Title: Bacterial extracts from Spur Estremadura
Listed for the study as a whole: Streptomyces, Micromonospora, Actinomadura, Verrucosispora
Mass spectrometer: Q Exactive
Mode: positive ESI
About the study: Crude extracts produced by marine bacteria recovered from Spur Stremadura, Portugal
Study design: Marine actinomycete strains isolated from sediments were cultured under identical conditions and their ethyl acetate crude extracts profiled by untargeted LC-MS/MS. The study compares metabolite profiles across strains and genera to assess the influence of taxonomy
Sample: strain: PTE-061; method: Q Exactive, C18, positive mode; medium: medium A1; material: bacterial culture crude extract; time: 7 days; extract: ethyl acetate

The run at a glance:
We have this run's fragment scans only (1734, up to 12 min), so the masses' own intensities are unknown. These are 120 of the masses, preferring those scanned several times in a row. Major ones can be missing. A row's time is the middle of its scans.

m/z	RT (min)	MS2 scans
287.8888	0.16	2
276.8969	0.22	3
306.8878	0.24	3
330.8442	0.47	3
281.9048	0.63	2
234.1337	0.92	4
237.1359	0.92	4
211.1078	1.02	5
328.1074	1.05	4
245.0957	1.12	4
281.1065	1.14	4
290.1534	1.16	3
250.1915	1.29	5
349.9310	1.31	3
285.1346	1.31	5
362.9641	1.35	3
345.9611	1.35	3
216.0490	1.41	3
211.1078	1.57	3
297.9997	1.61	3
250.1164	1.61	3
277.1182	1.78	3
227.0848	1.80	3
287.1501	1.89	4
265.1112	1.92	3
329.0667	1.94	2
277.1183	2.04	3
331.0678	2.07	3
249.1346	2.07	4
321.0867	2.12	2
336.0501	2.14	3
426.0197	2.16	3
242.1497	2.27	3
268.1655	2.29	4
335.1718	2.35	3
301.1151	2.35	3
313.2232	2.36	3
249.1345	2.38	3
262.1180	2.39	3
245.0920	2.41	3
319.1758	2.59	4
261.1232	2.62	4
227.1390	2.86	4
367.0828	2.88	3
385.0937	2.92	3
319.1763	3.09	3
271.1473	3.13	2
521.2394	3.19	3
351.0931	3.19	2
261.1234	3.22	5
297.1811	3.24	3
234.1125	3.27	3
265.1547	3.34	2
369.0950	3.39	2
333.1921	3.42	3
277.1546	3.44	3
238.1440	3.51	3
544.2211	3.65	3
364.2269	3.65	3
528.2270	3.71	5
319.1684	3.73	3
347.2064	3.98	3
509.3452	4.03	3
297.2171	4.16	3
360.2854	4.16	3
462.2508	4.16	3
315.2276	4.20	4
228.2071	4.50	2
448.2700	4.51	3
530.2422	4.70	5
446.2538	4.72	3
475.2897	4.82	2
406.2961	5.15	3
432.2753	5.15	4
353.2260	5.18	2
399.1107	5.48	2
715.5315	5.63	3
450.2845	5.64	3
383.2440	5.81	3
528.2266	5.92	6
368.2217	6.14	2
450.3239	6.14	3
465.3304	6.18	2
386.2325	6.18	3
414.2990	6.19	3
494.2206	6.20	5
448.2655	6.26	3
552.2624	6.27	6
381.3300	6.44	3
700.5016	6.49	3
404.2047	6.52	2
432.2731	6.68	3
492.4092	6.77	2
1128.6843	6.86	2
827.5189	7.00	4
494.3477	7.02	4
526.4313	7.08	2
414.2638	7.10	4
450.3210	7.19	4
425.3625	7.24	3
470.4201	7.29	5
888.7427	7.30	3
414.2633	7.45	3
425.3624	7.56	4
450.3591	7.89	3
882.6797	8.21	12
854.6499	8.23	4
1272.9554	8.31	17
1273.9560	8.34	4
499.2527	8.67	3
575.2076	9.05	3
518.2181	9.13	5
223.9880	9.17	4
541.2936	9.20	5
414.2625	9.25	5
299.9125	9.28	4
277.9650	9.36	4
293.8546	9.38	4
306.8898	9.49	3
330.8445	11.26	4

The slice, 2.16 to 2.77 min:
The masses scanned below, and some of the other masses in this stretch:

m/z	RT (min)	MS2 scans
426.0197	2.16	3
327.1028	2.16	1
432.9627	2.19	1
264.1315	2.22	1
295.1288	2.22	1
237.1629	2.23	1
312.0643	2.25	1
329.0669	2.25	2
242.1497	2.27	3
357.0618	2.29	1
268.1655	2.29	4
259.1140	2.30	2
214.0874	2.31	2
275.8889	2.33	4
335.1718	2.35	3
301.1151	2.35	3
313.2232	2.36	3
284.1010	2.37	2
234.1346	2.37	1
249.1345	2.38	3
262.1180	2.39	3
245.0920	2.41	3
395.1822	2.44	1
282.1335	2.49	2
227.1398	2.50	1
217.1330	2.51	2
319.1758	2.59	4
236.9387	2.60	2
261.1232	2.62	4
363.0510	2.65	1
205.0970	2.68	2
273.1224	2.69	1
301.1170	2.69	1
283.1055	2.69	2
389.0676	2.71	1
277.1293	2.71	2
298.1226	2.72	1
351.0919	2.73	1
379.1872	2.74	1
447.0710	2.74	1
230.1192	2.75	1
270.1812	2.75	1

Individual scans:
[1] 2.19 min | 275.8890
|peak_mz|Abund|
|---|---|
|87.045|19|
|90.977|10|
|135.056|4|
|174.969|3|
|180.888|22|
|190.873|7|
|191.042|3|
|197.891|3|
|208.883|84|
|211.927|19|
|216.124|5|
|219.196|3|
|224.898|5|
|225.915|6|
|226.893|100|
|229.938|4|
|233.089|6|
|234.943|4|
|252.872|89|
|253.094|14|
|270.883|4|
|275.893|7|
Reads as inorganic or metal-containing ion. (p = 0.80)

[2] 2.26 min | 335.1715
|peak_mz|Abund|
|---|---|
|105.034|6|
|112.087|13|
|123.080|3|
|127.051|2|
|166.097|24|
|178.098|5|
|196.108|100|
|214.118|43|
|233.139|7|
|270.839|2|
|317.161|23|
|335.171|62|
Ion formula probably C16H23N4O4+. (p = 0.64).
Peak assignments:
  105.034: C7H5O+
  112.087: C5H10N3+
  166.097: C8H12N3O+
  178.098: C9H12N3O+
  196.108: C9H14N3O2+
  214.118: C9H16N3O3+
  233.139: C12H17N4O+
  317.161: C16H21N4O3+
  335.171: precursor

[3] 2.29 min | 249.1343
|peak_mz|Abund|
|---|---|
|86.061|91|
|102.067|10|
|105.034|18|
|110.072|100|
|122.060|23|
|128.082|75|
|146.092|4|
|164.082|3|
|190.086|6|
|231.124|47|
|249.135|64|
Ion formula probably C12H17N4O2+. (p = 0.58).
Peak assignments:
  86.061: C4H8NO+
  102.067: C3H8N3O+
  105.034: C7H5O+
  110.072: C5H8N3+
  122.060: C7H8NO+
  128.082: C5H10N3O+
  190.086: C11H12NO2+
  231.124: C12H15N4O+
  249.135: precursor

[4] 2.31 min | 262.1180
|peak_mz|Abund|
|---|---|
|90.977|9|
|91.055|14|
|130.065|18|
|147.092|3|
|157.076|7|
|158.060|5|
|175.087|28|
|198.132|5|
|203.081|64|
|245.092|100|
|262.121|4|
Composition C13H16N3O3+; not identified further. (p = 1.00).
Peak assignments:
  91.055: C7H7+
  130.065: C9H8N+
  157.076: C10H9N2+
  158.060: C10H8NO+
  175.087: C10H11N2O+
  203.081: C11H11N2O2+
  245.092: C13H13N2O3+
  262.121: precursor

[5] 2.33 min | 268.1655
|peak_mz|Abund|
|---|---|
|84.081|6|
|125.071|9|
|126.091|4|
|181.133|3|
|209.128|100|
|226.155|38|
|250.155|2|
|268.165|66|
Composition C13H22N3O3+; not identified further. (p = 1.00).
Peak assignments:
  84.081: C5H10N+
  125.071: C6H9N2O+
  126.091: C7H12NO+
  209.128: C11H17N2O2+
  226.155: C11H20N3O2+
  268.165: precursor

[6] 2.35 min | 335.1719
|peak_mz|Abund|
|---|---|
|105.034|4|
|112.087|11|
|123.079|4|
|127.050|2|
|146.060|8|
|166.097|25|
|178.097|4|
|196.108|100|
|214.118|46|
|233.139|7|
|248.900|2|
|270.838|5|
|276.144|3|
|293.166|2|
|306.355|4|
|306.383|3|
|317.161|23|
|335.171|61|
Ion formula probably C16H23N4O4+. (p = 0.64).
Peak assignments:
  112.087: C5H10N3+
  146.060: C9H8NO+
  166.097: C8H12N3O+
  178.097: C9H12N3O+
  196.108: C9H14N3O2+
  214.118: C9H16N3O3+
  317.161: C16H21N4O3+
  335.171: precursor

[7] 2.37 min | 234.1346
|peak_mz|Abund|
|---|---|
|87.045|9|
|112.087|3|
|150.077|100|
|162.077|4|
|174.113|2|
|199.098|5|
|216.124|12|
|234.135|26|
C11H16N5O+; most likely C11H15N5O as [M+H]+. No structure assigned. (p = 0.98). Class: Imidazopyrimidines.
Peak assignments:
  150.077: C6H8N5+
  199.098: C11H11N4+
  216.124: C11H14N5+
  234.135: precursor

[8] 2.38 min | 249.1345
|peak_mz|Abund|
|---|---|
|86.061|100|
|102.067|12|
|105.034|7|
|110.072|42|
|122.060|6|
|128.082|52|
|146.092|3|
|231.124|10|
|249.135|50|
Ion formula probably C12H17N4O2+. (p = 0.58).
Peak assignments:
  86.061: C4H8NO+
  102.067: C3H8N3O+
  105.034: C7H5O+
  110.072: C5H8N3+
  122.060: C7H8NO+
  128.082: C5H10N3O+
  231.124: C12H15N4O+
  249.135: precursor

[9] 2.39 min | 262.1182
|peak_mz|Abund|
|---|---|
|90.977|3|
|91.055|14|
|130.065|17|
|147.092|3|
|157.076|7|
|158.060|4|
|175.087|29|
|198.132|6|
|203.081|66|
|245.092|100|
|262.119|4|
C13H16N3O3+; most likely C13H15N3O3 as [M+H]+. No structure assigned. (p = 0.84).
Peak assignments:
  91.055: C7H7+
  130.065: C9H8N+
  157.076: C10H9N2+
  158.060: C10H8NO+
  175.087: C10H11N2O+
  203.081: C11H11N2O2+
  245.092: C13H13N2O3+
  262.119: precursor
Ranked candidates for C13H15N3O3 [M+H]+:
  0.21 2-[(2S,5S)-5-benzyl-3,6-dioxopiperazin-2-yl]acetamide, NC(=O)CC1NC(=O)C(Cc2ccccc2)NC1=O (in silico)
  0.79 not listed

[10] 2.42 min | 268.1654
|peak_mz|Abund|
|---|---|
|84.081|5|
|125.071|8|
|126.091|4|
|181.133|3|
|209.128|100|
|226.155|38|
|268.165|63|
Composition C13H22N3O3+; not identified further. (p = 1.00).
Peak assignments:
  84.081: C5H10N+
  125.071: C6H9N2O+
  126.091: C7H12NO+
  209.128: C11H17N2O2+
  226.155: C11H20N3O2+
  268.165: precursor

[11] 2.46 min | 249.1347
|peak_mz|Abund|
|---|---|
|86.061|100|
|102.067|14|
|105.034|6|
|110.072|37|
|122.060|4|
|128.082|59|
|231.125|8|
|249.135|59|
Ion formula probably C12H17N4O2+. (p = 0.58).
Peak assignments:
  86.061: C4H8NO+
  102.067: C3H8N3O+
  105.034: C7H5O+
  110.072: C5H8N3+
  128.082: C5H10N3O+
  231.125: C12H15N4O+
  249.135: precursor

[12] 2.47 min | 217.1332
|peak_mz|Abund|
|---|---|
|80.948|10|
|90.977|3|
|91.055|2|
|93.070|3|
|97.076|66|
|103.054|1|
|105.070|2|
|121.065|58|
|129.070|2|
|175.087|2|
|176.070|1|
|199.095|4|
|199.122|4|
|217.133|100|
Composition C13H17N2O+; not identified further. (p = 0.98).
Peak assignments:
  97.076: C5H9N2+
  121.065: C8H9O+
  199.122: C13H15N2+
  217.133: precursor

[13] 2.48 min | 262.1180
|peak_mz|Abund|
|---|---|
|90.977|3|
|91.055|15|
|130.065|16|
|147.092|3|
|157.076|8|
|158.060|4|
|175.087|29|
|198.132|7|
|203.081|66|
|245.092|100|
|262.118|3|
Composition C13H16N3O3+; not identified further. (p = 1.00).
Peak assignments:
  91.055: C7H7+
  130.065: C9H8N+
  157.076: C10H9N2+
  175.087: C10H11N2O+
  203.081: C11H11N2O2+
  245.092: C13H13N2O3+
  262.118: precursor

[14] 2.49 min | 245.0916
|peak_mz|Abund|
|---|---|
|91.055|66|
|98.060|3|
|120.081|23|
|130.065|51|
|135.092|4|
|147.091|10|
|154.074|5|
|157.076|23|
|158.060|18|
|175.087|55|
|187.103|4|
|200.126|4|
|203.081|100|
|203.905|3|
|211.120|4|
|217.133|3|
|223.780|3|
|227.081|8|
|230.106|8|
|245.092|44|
Appears at about the same time as scan 9, and the two masses fit one molecule, C13H15N3O3, as [M+H]+ there and [M+H-NH3]+ here. The ion is then C13H13N2O3+.
Peak assignments:
  91.055: C7H7+
  120.081: C8H10N+
  130.065: C9H8N+
  147.091: C9H11N2+
  157.076: C10H9N2+
  158.060: C10H8NO+
  175.087: C10H11N2O+
  203.081: C11H11N2O2+
  227.081: C13H11N2O2+
  245.092: precursor

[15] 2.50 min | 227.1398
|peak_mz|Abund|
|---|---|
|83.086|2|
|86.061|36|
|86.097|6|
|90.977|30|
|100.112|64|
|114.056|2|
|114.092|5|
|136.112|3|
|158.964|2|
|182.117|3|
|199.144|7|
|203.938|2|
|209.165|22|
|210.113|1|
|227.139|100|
C11H19N2O3+; most likely C11H18N2O3 as [M+H]+. No structure assigned. (p = 0.95).
Peak assignments:
  86.061: C4H8NO+
  86.097: C5H12N+
  100.112: C6H14N+
  114.092: C6H12NO+
  136.112: C9H14N+
  182.117: C10H16NO2+
  199.144: C10H19N2O2+
  227.139: precursor

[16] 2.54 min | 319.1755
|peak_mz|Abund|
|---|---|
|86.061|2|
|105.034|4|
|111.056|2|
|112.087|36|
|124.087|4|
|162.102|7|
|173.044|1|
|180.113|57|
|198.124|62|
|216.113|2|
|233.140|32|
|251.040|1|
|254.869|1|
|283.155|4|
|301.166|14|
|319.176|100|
C16H23N4O3+; most likely C16H22N4O3 as [M+H]+. No structure assigned. A better scan would help confirm this. (p = 0.73).
Peak assignments:
  105.034: C7H5O+
  112.087: C5H10N3+
  124.087: C6H10N3+
  162.102: C9H12N3+
  180.113: C9H14N3O+
  198.124: C9H16N3O2+
  233.140: C12H17N4O+
  283.155: C16H19N4O+
  301.166: C16H21N4O2+
  319.176: precursor

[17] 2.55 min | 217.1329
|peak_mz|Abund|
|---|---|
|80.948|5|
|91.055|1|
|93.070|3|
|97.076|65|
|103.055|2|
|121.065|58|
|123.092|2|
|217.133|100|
Composition C13H17N2O+; not identified further. (p = 0.98).
Peak assignments:
  93.070: C7H9+
  97.076: C5H9N2+
  121.065: C8H9O+
  217.133: precursor

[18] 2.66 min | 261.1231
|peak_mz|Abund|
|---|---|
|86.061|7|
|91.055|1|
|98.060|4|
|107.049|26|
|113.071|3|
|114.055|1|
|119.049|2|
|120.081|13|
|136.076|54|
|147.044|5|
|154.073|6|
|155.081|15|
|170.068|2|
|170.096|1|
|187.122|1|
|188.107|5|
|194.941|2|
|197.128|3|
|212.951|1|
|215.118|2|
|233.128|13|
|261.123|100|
Tentative: cyclo(tyrosyl-prolyl) (C14H16N2O3, [M+H]+), O=C1C(Cc2ccc(O)cc2)N=C(O)C2CCCN12, or a close isomer.
Peak assignments:
  98.060: C5H8NO+
  107.049: C7H7O+
  113.071: C5H9N2O+
  119.049: C8H7O+
  136.076: C8H10NO+
  147.044: C9H7O2+
  154.073: C7H10N2O2+•
  155.081: C7H11N2O2+
  188.107: C12H14NO+
  233.128: C13H17N2O2+
  261.123: precursor

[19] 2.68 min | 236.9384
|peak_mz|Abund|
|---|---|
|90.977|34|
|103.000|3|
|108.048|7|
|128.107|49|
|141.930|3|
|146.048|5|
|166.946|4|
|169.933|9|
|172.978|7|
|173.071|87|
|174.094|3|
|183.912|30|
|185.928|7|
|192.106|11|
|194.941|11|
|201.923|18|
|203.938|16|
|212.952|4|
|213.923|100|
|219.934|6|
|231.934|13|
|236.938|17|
Reads as inorganic or metal-containing ion. (p = 0.80)

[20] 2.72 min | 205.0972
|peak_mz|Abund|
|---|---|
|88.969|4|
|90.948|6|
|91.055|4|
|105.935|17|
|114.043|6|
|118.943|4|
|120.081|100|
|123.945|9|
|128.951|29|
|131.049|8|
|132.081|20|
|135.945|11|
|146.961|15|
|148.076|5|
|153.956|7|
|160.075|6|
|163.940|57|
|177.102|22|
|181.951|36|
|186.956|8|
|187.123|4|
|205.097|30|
[M+H]+ of C11H12N2O2; a weak lead is O=C1CNC(=O)C(Cc2ccccc2)N1 or something close to it.

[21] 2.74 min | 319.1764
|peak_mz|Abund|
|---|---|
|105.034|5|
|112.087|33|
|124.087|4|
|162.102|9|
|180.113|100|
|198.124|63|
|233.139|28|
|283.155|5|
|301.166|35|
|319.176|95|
C16H23N4O3+ fits the precursor's mass; [M+H]+ of C16H22N4O3. Structure not assigned.
Peak assignments:
  105.034: C7H5O+
  112.087: C5H10N3+
  124.087: C6H10N3+
  162.102: C9H12N3+
  180.113: C9H14N3O+
  198.124: C9H16N3O2+
  233.139: C12H17N4O+
  283.155: C16H19N4O+
  301.166: C16H21N4O2+
  319.176: precursor

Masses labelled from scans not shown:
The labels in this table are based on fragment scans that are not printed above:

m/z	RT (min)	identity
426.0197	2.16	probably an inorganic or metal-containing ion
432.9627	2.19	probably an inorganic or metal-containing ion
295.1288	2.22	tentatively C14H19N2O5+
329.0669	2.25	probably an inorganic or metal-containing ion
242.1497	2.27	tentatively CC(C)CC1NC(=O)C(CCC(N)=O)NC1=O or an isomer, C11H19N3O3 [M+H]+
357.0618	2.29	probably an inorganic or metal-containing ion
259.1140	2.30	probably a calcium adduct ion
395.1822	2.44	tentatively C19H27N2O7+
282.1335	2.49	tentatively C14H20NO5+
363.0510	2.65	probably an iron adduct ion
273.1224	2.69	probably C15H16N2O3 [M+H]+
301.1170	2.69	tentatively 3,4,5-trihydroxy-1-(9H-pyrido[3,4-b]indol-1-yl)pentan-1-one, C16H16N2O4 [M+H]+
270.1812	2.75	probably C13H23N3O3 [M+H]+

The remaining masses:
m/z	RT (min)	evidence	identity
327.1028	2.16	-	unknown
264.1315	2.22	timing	probably [M+Na]+ of the molecule that gives 242.1497 (tentatively CC(C)CC1NC(=O)C(CCC(N)=O)NC1=O or an isomer)
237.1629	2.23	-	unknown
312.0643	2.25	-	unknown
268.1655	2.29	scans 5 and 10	C13H22N3O3+
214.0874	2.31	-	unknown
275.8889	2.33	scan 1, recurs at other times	probably an inorganic or metal-containing ion (perhaps background, or a peak's tail)
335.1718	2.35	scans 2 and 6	tentatively C16H23N4O4+
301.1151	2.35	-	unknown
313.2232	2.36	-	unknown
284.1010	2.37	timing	probably [M+Na]+ of the molecule that gives 262.1180 (C13H15N3O3)
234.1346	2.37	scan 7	probably C11H15N5O [M+H]+
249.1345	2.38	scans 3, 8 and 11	tentatively C12H17N4O2+
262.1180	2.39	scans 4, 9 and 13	probably C13H15N3O3 [M+H]+
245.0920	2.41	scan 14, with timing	probably [M+H-NH3]+ of the molecule that gives 262.1180 (C13H15N3O3)
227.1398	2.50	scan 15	probably C11H18N2O3 [M+H]+
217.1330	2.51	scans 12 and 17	C13H17N2O+
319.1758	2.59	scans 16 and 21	probably C16H22N4O3 [M+H]+
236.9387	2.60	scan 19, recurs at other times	probably an inorganic or metal-containing ion (perhaps background, or a peak's tail)
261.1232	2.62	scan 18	tentatively cyclo(tyrosyl-prolyl) or an isomer, C14H16N2O3 [M+H]+
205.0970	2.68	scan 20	tentatively O=C1CNC(=O)C(Cc2ccccc2)N1 or an isomer, C11H12N2O2 [M+H]+
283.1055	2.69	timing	probably [M+Na]+ of the molecule that gives 261.1232 (tentatively cyclo(tyrosyl-prolyl) or an isomer)
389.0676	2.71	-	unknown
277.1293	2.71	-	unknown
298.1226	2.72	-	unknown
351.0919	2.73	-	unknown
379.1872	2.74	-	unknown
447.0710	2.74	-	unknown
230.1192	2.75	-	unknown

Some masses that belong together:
- At 2.27 min, 2 masses probably come from one molecule, tentatively CC(C)CC1NC(=O)C(CCC(N)=O)NC1=O or an isomer (C11H19N3O3): 242.1497 [M+H]+ and 264.1315 [M+Na]+.
- At 2.39 min, 3 masses probably come from one molecule, C13H15N3O3: 262.1180 [M+H]+, 284.1010 [M+Na]+ and 245.0920 [M+H-NH3]+.
- At 2.62 min, 2 masses probably come from one molecule, tentatively cyclo(tyrosyl-prolyl) or an isomer (C14H16N2O3): 261.1232 [M+H]+ and 283.1055 [M+Na]+.